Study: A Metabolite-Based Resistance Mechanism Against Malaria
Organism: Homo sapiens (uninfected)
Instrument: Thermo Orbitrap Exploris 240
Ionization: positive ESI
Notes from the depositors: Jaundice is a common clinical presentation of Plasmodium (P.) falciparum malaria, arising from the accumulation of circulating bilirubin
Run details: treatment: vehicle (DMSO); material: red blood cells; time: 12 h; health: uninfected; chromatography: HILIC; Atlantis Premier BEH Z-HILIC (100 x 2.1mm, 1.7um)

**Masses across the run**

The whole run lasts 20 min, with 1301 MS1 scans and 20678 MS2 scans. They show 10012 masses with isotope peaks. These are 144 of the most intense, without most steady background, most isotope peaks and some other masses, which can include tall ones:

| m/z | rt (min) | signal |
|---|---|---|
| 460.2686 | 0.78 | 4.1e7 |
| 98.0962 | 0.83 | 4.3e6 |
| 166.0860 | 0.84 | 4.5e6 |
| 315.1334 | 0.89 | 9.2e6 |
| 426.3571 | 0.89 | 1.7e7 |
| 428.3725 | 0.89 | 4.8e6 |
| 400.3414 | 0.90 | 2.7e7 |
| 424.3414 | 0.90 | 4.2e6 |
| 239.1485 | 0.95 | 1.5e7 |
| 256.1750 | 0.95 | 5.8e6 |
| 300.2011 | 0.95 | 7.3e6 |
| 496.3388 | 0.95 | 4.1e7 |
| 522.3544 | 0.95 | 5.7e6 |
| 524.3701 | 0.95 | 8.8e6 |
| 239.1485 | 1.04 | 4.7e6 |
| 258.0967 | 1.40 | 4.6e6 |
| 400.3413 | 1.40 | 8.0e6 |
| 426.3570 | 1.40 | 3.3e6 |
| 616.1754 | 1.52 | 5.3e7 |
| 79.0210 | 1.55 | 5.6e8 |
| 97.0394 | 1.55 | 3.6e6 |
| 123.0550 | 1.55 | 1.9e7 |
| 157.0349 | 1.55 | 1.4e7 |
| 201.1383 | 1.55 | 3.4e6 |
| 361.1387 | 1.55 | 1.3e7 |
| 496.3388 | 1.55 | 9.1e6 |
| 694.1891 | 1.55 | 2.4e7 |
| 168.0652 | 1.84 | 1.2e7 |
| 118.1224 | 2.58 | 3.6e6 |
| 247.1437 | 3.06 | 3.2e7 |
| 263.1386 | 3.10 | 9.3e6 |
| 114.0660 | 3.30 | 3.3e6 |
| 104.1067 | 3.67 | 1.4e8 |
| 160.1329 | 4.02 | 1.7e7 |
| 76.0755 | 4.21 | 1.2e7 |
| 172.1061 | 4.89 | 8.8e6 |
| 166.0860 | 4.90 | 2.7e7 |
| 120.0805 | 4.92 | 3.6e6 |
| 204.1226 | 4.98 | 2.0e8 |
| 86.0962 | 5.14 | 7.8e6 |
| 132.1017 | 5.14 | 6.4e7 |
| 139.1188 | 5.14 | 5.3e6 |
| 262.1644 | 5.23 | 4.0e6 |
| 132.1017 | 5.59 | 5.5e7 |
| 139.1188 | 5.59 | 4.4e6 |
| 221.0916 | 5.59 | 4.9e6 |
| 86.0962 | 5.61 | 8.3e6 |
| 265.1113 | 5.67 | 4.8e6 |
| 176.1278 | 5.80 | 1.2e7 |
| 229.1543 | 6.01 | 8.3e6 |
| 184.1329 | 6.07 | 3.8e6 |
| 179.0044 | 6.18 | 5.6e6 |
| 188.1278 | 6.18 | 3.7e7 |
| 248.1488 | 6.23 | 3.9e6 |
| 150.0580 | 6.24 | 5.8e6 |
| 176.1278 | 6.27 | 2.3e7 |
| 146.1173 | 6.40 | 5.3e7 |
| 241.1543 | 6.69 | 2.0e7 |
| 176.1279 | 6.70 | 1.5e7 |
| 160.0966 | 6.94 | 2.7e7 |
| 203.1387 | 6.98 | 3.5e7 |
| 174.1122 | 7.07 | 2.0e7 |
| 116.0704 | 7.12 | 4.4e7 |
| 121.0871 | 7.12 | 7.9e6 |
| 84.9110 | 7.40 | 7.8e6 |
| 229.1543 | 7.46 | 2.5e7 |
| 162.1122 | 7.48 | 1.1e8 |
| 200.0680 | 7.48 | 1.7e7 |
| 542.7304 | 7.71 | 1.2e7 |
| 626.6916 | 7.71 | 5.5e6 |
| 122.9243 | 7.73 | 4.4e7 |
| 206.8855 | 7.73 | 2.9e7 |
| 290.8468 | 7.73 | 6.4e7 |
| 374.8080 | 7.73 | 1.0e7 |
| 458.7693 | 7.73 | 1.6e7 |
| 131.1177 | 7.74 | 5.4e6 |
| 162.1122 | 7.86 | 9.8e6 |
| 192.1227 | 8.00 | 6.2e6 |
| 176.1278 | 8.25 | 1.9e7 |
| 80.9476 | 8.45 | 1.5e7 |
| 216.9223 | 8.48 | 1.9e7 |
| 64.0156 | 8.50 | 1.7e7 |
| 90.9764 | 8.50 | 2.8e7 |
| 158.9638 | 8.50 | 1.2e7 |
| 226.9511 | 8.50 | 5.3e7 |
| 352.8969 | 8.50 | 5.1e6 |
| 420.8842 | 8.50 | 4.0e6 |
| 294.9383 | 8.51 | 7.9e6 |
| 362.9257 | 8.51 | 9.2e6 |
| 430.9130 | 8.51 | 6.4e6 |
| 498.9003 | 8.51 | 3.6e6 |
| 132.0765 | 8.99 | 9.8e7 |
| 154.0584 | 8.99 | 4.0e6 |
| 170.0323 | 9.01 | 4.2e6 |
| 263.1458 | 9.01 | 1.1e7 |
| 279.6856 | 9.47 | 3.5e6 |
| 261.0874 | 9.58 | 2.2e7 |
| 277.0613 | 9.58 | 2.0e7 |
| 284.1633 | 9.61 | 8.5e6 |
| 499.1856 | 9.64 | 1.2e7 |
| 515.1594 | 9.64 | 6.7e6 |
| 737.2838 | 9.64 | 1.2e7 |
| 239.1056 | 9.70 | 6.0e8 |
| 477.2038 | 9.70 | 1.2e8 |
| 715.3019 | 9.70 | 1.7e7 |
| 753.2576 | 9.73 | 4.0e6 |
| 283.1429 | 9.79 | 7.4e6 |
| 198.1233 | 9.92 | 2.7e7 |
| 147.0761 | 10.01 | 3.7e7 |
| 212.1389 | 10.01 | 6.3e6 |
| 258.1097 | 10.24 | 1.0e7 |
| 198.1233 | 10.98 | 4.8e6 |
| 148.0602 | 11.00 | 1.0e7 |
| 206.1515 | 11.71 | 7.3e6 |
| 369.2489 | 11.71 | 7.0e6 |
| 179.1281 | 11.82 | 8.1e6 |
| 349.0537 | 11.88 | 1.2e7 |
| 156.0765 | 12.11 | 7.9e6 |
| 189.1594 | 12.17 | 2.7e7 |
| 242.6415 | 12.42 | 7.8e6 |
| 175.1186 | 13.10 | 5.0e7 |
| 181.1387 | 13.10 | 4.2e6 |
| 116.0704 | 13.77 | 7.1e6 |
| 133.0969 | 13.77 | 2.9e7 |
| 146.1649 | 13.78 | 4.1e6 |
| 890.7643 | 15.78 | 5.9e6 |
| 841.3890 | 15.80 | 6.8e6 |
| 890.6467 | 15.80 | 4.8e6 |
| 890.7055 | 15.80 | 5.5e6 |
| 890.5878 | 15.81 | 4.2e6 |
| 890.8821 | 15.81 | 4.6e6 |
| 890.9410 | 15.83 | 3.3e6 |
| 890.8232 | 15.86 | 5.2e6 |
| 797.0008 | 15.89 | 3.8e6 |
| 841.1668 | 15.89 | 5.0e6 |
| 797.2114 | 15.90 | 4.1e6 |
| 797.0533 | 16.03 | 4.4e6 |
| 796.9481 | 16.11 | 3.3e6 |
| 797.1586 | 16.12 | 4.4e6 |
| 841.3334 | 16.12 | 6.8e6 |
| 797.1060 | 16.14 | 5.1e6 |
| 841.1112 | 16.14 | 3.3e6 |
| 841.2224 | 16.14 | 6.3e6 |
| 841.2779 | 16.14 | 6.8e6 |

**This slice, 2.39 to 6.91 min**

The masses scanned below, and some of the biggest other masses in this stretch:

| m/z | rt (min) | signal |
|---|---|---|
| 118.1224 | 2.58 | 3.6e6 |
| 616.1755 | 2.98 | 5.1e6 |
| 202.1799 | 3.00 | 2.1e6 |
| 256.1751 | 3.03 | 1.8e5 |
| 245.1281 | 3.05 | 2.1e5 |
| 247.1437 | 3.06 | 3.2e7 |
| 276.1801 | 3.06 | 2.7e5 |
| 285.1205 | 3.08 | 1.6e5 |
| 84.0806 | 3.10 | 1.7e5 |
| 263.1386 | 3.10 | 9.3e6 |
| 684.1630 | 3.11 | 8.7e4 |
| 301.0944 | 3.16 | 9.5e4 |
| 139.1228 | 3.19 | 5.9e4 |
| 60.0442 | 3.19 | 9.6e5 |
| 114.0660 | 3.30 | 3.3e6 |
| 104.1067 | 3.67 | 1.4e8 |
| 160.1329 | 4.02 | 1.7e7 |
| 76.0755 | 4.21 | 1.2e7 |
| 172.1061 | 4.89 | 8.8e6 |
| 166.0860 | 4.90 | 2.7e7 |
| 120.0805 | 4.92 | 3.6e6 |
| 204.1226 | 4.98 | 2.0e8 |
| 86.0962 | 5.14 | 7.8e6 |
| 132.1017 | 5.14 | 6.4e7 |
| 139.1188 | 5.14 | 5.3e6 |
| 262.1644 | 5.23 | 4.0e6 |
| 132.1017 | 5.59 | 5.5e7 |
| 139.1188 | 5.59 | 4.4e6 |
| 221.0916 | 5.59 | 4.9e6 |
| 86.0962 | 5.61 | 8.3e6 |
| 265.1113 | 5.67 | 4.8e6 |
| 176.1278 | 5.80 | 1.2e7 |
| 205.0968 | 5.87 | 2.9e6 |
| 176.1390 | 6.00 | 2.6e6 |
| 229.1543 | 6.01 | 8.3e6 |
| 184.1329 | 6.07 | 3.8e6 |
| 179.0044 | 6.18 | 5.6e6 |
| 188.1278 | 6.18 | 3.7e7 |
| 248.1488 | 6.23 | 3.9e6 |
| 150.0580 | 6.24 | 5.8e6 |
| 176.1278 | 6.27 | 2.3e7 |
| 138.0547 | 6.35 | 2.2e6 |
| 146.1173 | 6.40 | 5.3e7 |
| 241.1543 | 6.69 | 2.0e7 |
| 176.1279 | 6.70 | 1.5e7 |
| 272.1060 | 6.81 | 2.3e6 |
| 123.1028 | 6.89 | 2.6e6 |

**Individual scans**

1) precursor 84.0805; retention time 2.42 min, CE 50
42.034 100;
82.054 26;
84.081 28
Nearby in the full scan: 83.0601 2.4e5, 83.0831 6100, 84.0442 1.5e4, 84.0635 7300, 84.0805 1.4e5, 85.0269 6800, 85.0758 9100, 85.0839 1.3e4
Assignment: C5H10N+; most likely C5H9N as [M+H]+. No structure assigned. A better scan would help confirm this.
Possible structures for C5H9N [M+H]+ (probability):
- Pentanenitrile, CCCCC#N (0.14)
- Isovaleronitrile, CC(C)CC#N (0.06)
- something else (0.80)
Annotated peaks:
- 42.034: C2H4N+ (loss of C3H6)
- 84.081: C5H10N+ (precursor)

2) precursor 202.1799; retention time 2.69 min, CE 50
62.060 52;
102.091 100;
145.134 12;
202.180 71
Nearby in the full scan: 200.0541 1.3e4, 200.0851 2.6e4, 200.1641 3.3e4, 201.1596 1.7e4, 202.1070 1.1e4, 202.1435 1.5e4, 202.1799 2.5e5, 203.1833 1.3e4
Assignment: C11H24NO2+; most likely C11H23NO2 as [M+H]+. No structure assigned.
Possible structures for C11H23NO2 [M+H]+ (probability):
- 4-Hydroxy-1-(2-hydroxyethyl)-2,2,6,6-tetramethylpiperidine, CC1(C)CC(O)CC(C)(C)N1CCO (0.42)
- something else (0.58)
Annotated peaks:
- 62.060: C2H8NO+
- 102.091: C5H12NO+
- 202.180: C11H24NO2+ (precursor)

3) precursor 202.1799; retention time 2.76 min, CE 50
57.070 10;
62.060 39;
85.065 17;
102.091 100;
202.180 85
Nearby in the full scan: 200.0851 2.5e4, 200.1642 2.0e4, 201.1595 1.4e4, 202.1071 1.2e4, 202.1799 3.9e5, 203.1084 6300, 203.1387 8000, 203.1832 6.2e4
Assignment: [M+H]+ of C11H23NO2, probably 4-Hydroxy-1-(2-hydroxyethyl)-2,2,6,6-tetramethylpiperidine, CC1(C)CC(O)CC(C)(C)N1CCO. Likely class: Piperidines.
Possible structures for C11H23NO2 [M+H]+ (probability):
- 4-Hydroxy-1-(2-hydroxyethyl)-2,2,6,6-tetramethylpiperidine, CC1(C)CC(O)CC(C)(C)N1CCO (0.78)
- 1-(2-hydroxyethyl)-2,2,5,6-tetramethylpiperidin-4-ol, CC1C(O)CC(C)(C)N(CCO)C1C (0.04)
- 1-(2-hydroxyethyl)-2,2,5,5-tetramethylpiperidin-4-ol, CC1(C)CN(CCO)C(C)(C)CC1O (0.04)
- something else (0.14)
Annotated peaks:
- 57.070: C4H9+
- 62.060: C2H8NO+
- 85.065: C5H9O+
- 102.091: C5H12NO+
- 202.180: C11H24NO2+ (precursor)

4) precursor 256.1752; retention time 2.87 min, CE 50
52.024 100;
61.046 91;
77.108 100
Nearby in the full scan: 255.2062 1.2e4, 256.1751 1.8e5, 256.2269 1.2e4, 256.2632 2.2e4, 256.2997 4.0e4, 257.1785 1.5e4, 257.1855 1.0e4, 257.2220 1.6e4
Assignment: Composition C10H26NO6+; not identified further. This ion alone may not settle the call. Some main peaks are unassigned, so the spectrum may be mixed.

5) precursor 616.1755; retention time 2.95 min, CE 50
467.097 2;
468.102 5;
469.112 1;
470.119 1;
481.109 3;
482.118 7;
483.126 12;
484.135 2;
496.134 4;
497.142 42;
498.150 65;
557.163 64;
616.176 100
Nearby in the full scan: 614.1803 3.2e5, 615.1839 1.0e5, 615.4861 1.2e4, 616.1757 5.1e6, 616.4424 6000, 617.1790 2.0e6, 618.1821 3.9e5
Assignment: Ranked ion formulas (unconfirmed): C28H30N3O13+, score 0.11.

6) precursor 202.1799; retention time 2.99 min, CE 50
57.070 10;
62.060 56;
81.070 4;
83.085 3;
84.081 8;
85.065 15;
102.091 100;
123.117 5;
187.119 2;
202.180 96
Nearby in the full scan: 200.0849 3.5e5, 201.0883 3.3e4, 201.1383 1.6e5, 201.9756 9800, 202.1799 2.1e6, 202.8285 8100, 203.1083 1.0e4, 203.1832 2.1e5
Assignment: [M+H]+ of 4-Hydroxy-1-(2-hydroxyethyl)-2,2,6,6-tetramethylpiperidine (C11H23NO2); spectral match. CC1(C)CC(O)CC(C)(C)N1CCO.
Annotated peaks:
- 57.070: C4H9+
- 62.060: C2H8NO+
- 81.070: C6H9+
- 83.085: C6H11+
- 84.081: C5H10N+ tetrahydropyridinium (piperidine type)
- 85.065: C5H9O+
- 102.091: C5H12NO+
- 123.117: C9H15+
- 202.180: C11H24NO2+ (precursor)

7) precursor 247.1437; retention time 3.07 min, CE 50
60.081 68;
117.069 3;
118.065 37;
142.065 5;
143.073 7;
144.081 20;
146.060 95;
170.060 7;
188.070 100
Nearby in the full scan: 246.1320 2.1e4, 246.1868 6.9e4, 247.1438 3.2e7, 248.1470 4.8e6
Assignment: Neutral formula C14H18N2O2 ([M+H]+); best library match Hypaphorine, SMILES C[N+](C)(C)C(Cc1c[nH]c2ccccc12)C(=O)[O-]. (Carboxylic acids and derivatives).
Annotated peaks:
- 60.081: C3H10N+ protonated trimethylamine
- 117.069: C9H9+
- 118.065: C8H8N+
- 142.065: C10H8N+
- 144.081: C10H10N+
- 146.060: C9H8NO+
- 170.060: C11H8NO+
- 188.070: C11H10NO2+ (loss of C3H9N)

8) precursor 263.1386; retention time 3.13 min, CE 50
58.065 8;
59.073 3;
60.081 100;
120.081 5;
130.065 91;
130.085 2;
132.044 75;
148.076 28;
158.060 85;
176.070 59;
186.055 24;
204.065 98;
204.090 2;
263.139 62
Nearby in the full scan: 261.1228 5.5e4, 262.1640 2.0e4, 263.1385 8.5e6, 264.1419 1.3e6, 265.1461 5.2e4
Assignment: Composition C14H19N2O3+; not identified further.
Annotated peaks:
- 58.065: C3H8N+
- 60.081: C3H10N+
- 120.081: C8H10N+
- 130.065: C9H8N+
- 132.044: C8H6NO+
- 148.076: C9H10NO+
- 158.060: C10H8NO+
- 176.070: C10H10NO2+ (loss of C4H9NO)
- 186.055: C11H8NO2+
- 204.065: C11H10NO3+ (loss of C3H9N)
- 263.139: C14H19N2O3+ (precursor)

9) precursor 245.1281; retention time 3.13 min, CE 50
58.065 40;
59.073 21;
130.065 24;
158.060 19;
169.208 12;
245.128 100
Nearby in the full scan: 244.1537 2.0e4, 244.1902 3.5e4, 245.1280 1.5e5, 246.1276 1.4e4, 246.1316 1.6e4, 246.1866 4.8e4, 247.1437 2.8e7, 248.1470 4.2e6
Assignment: Appears at about the same time as scan 8, and together they fit one molecule, C14H18N2O3, as [M+H]+ there and [M+H-H2O]+ here. That would make the ion C14H17N2O2+.
Annotated peaks:
- 58.065: C3H8N+
- 130.065: C9H8N+
- 158.060: C10H8NO+ (loss of C4H9NO)
- 245.128: C14H17N2O2+ (precursor)

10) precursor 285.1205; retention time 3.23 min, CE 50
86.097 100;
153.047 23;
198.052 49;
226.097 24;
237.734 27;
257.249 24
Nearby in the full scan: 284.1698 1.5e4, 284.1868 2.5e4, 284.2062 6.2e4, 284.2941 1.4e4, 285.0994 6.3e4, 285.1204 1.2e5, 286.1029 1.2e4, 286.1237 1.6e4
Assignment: Appears at about the same time as scan 8, and together they fit one molecule, C14H18N2O3, as [M+H]+ there and [M+Na]+ here. That would make the ion C14H18N2NaO3+.
Annotated peaks:
- 86.097: C5H12N+
- 198.052: C10H9NNaO2+ (loss of C4H9NO)

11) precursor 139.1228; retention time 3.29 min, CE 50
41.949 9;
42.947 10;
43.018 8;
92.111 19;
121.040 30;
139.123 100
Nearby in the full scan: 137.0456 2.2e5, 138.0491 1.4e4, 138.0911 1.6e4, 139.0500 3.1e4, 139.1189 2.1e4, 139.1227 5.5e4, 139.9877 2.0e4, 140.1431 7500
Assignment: Best ion formula, uncertain: C8H15N2+.

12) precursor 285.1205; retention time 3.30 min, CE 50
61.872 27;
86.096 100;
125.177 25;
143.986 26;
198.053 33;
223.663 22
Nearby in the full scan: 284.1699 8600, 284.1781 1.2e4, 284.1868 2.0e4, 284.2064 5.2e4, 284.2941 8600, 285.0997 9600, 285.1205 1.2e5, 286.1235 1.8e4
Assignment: Comes out with scan 8, and the two masses fit one molecule, C14H18N2O3, as [M+H]+ there and [M+Na]+ here. That would make the ion C14H18N2NaO3+.
Annotated peaks:
- 86.096: C5H12N+
- 198.053: C10H9NNaO2+ (loss of C4H9NO)

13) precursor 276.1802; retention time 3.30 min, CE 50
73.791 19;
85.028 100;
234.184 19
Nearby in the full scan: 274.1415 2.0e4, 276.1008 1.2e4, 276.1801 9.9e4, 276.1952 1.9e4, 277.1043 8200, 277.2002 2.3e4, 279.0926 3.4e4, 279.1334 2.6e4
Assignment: Best ion formula, uncertain: C13H26NO5+.
Annotated peaks:
- 85.028: C4H5O2+

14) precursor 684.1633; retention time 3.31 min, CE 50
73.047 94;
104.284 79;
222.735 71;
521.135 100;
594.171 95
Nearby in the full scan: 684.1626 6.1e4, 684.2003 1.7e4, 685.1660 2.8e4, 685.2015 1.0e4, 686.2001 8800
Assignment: Likely siloxane background ion. A better scan would help confirm this.

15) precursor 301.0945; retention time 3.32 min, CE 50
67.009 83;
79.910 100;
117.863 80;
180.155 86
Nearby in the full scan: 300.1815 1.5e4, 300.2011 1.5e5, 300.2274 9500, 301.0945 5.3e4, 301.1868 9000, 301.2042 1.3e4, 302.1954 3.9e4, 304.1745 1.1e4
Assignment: Appears at about the same time as scan 8, and together they fit one molecule, C14H18N2O3, as [M+H]+ there and [M+K]+ here. So this ion is probably C14H18KN2O3+.

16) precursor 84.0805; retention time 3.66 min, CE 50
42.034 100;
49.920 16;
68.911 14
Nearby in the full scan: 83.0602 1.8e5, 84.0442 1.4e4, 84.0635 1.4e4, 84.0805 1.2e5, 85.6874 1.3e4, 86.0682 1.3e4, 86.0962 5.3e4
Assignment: Composition C5H10N+; not identified further. Possibly formed in the source.
Annotated peaks:
- 42.034: C2H4N+ (loss of C3H6)

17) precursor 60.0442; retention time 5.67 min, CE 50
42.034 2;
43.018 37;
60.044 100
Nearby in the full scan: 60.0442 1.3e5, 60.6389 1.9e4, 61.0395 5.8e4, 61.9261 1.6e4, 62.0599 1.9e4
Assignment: Composition C2H6NO+; not identified further.
Annotated peaks:
- 42.034: C2H4N+ (loss of H2O)
- 43.018: C2H3O+ (loss of NH3)
- 60.044: C2H6NO+ (precursor)

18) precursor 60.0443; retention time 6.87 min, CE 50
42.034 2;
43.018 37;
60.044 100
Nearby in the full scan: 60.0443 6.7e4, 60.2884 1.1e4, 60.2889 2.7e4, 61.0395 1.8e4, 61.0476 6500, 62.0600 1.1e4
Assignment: Composition C2H6NO+; not identified further. Likely class: Carboximidic acids and derivatives.
Annotated peaks:
- 42.034: C2H4N+ (loss of H2O)
- 43.018: C2H3O+ (loss of NH3)
- 60.044: C2H6NO+ (precursor)

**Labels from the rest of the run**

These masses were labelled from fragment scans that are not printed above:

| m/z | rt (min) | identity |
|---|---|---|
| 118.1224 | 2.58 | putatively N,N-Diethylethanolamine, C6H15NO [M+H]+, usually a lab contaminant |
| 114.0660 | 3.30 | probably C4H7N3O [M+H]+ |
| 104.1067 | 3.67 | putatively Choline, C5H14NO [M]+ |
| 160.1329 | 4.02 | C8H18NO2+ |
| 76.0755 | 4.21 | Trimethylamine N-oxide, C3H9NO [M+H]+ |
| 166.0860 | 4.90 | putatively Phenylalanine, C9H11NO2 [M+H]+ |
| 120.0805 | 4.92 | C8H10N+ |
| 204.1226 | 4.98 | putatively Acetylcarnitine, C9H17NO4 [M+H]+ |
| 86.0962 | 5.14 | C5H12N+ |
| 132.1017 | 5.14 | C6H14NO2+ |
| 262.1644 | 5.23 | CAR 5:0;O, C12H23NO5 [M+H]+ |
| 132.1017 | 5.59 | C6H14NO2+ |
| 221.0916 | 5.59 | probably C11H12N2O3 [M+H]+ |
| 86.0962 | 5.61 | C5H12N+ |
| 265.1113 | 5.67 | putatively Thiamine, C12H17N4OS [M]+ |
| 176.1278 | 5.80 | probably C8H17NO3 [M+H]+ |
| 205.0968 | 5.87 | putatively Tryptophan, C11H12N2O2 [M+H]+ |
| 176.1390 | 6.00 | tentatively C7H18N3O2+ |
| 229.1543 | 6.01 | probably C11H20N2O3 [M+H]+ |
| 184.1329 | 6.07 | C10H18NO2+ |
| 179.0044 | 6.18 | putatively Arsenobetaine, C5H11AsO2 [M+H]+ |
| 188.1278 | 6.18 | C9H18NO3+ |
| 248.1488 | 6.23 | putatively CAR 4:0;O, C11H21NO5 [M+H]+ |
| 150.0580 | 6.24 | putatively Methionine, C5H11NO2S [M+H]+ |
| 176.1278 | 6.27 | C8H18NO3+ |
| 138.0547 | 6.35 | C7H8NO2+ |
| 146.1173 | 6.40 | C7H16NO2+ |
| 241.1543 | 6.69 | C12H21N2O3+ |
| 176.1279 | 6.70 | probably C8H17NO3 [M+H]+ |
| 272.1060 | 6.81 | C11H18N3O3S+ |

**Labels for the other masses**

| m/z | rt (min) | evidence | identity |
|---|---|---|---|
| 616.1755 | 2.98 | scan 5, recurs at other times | unlabelled (perhaps background, or a peak's tail) |
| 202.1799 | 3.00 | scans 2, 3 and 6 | likely 4-Hydroxy-1-(2-hydroxyethyl)-2,2,6,6-tetramethylpiperidine, C11H23NO2 [M+H]+, usually a lab contaminant |
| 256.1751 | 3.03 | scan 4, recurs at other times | probably C10H26NO6+ (the spectrum may be mixed) (perhaps background, or a peak's tail) |
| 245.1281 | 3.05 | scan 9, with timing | probably [M+H-H2O]+ of the molecule that gives 263.1386 (C14H18N2O3) |
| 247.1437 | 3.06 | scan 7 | putatively Hypaphorine, C14H18N2O2 [M+H]+ |
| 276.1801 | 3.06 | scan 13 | tentatively C13H26NO5+ |
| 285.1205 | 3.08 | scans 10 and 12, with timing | probably [M+Na]+ of the molecule that gives 263.1386 (C14H18N2O3) |
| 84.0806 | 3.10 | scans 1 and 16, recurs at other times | probably C5H9N [M+H]+ (perhaps background, or a peak's tail) |
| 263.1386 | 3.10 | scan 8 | C14H19N2O3+, which with 285.1205, 301.0944 and 245.1281 fits [M+H]+ of C14H18N2O3 |
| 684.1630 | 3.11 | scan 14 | probably a siloxane background ion |
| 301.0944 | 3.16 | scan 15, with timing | probably [M+K]+ of the molecule that gives 263.1386 (C14H18N2O3) |
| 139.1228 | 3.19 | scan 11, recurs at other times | tentatively C8H15N2+ (perhaps background, or a peak's tail) |
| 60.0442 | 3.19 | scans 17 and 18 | C2H6NO+ |
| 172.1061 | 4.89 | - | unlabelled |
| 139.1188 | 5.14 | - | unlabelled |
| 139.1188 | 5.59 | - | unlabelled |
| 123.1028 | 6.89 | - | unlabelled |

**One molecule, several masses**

- At 3.10 min, 4 masses probably come from one molecule, C14H18N2O3: 263.1386 [M+H]+, 285.1205 [M+Na]+, 301.0944 [M+K]+ and 245.1281 [M+H-H2O]+.